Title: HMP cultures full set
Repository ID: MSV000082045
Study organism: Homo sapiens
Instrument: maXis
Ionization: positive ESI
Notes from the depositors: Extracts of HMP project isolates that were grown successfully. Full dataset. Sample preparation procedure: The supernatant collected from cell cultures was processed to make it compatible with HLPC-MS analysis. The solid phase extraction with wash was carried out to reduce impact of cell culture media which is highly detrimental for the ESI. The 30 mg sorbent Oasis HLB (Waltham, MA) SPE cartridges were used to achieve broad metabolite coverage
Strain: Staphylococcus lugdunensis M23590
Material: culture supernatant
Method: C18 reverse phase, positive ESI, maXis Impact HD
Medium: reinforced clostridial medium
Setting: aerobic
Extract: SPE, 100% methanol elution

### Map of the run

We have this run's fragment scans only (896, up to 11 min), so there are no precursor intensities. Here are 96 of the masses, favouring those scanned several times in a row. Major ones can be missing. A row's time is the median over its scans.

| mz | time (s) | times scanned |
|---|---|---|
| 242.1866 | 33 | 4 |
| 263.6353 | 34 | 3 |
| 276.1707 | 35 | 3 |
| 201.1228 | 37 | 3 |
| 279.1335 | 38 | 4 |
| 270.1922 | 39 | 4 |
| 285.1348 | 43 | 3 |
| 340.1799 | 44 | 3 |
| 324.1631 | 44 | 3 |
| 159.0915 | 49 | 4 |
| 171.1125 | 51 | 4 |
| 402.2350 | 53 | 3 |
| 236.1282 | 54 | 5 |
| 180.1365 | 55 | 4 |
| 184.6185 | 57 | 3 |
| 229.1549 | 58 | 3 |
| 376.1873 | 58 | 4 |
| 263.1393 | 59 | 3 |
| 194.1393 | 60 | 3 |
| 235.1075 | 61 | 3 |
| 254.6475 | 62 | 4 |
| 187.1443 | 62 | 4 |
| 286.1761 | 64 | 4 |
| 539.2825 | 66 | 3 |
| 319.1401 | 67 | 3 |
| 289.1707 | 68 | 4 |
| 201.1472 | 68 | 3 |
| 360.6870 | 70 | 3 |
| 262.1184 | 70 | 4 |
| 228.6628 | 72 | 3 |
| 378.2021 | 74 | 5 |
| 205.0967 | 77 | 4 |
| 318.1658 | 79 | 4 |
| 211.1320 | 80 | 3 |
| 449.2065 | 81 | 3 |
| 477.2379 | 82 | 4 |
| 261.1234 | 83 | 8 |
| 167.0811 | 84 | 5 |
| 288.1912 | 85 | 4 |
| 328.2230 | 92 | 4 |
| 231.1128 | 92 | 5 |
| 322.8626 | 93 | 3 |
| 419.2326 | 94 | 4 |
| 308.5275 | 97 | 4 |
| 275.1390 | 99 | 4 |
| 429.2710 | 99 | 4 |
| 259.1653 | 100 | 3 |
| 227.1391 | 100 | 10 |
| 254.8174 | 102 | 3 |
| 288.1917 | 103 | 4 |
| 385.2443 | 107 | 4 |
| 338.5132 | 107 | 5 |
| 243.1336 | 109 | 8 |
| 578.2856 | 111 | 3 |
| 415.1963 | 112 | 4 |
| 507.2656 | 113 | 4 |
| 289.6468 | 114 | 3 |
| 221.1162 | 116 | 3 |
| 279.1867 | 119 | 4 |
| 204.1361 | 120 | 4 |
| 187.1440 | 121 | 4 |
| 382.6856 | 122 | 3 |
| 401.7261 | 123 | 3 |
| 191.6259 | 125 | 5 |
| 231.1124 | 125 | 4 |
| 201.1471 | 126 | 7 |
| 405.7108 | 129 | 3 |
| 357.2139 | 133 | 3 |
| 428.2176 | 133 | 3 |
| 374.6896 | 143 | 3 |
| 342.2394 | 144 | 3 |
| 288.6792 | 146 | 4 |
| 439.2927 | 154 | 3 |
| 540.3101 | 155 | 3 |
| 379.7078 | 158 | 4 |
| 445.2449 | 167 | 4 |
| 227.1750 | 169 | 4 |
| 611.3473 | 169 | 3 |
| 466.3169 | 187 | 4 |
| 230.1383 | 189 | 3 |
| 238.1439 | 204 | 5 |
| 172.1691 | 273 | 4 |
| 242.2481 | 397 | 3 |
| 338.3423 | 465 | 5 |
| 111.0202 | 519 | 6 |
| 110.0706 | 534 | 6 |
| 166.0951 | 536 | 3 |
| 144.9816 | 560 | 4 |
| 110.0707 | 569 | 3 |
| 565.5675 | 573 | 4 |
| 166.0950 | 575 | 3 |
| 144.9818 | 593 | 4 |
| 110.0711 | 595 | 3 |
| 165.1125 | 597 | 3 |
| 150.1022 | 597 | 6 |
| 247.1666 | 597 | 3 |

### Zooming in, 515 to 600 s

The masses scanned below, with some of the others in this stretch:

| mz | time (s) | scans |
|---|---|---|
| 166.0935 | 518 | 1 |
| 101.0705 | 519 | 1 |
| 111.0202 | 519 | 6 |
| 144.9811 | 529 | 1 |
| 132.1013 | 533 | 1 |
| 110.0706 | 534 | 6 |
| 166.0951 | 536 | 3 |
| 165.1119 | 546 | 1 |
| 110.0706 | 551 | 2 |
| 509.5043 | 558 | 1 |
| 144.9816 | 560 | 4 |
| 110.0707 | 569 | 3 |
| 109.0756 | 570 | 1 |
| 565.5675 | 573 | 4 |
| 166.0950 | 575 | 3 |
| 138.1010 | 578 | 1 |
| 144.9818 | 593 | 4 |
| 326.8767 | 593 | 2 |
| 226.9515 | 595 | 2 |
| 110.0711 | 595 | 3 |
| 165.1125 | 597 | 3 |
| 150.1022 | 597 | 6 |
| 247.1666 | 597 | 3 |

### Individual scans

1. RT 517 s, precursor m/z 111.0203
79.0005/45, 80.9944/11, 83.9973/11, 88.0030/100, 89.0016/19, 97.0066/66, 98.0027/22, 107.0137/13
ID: Best ion formula, uncertain: C2H8O3P+. This scan alone may not settle the call. Some main peaks are unassigned, so the spectrum may be mixed.

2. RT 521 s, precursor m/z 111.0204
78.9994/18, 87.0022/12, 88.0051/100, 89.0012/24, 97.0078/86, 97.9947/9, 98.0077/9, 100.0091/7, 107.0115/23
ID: Best ion formula, uncertain: C2H8O3P+. This scan alone may not settle the call. Some main peaks are unassigned, so the spectrum may be mixed.

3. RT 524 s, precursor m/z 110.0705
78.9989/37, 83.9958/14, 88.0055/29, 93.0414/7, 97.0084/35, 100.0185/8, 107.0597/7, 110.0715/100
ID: Ion C5H8N3+, likely [M+H]+ of C5H7N3; structure open.

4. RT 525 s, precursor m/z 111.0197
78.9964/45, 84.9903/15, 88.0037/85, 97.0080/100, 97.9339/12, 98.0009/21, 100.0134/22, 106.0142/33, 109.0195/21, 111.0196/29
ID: Best ion formula, uncertain: C2H8O3P+. This scan alone may not settle the call. Some main peaks are unassigned, so the spectrum may be mixed.

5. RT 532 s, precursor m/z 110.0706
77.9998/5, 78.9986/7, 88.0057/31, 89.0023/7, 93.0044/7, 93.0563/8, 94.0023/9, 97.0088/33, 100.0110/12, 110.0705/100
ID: The ion is C5H8N3+. This scan alone may not settle the call.

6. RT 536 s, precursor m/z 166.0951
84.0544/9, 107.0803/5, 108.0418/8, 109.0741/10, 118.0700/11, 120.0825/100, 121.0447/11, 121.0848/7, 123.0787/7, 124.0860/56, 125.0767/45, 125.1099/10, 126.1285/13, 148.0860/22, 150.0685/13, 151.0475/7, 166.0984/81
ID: By mass alone: 107.0803 C3H11N2O2+, 84.0544 C3H6N3+. No formula scored well. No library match.

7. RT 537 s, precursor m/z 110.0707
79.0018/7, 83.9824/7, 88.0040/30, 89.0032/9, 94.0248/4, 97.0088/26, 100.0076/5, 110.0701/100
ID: Best ion formula, uncertain: C5H8N3+. This scan alone may not settle the call.

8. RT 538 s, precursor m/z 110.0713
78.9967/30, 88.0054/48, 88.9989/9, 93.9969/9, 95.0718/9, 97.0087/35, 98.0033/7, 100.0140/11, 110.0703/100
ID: Ion C5H8N3+, likely [M+H]+ of C5H7N3; structure open.

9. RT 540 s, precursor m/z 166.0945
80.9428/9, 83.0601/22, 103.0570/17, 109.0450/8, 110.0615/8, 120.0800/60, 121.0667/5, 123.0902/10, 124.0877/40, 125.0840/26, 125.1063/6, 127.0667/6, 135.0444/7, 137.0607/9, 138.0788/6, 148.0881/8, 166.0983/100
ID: Peaks explained: 123.0902 C7H11N2+, 83.0601 C4H7N2+. Ion C8H12N3O+, likely [M+H]+ of C8H11N3O; structure open.

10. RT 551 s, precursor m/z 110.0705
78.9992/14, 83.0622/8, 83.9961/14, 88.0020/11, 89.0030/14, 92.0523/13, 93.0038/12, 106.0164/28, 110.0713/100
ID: Best ion formula, uncertain: C5H8N3+. This scan alone may not settle the call.

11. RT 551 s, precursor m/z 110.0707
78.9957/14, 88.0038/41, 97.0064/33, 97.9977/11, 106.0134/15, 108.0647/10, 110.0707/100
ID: Ion C5H8N3+, likely [M+H]+ of C5H7N3; structure open.

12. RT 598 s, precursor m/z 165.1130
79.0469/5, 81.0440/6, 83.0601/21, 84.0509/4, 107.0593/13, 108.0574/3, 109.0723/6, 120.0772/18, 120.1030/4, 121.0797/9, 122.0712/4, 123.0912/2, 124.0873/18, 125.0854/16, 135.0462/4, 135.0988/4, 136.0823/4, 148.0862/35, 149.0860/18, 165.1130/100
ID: Assigned product ions: 148.0862 C8H10N3+, 83.0601 C4H7N2+. The ion is C8H13N4+.

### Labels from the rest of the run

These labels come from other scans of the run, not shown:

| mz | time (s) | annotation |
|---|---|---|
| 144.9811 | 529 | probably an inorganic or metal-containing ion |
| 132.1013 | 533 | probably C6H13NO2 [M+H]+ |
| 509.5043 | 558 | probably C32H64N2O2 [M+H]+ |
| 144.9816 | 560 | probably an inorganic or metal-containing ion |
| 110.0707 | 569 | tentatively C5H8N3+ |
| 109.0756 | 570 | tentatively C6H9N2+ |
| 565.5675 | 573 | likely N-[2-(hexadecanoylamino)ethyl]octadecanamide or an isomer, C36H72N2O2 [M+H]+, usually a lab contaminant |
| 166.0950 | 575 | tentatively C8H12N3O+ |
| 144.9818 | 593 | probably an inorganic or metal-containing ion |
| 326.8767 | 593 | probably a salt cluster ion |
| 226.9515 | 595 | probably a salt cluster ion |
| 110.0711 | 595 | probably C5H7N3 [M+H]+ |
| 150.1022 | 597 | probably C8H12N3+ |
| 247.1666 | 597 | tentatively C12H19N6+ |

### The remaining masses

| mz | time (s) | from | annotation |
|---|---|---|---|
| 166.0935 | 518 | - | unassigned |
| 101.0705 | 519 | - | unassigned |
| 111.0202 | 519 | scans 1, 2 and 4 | tentatively C2H8O3P+ (the spectrum may be mixed) |
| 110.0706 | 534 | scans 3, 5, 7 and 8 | probably C5H7N3 [M+H]+ |
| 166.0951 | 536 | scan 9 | probably C8H11N3O [M+H]+ |
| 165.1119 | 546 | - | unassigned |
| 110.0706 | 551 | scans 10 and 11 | probably C5H7N3 [M+H]+ |
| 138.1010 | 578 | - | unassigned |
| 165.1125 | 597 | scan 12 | C8H13N4+ |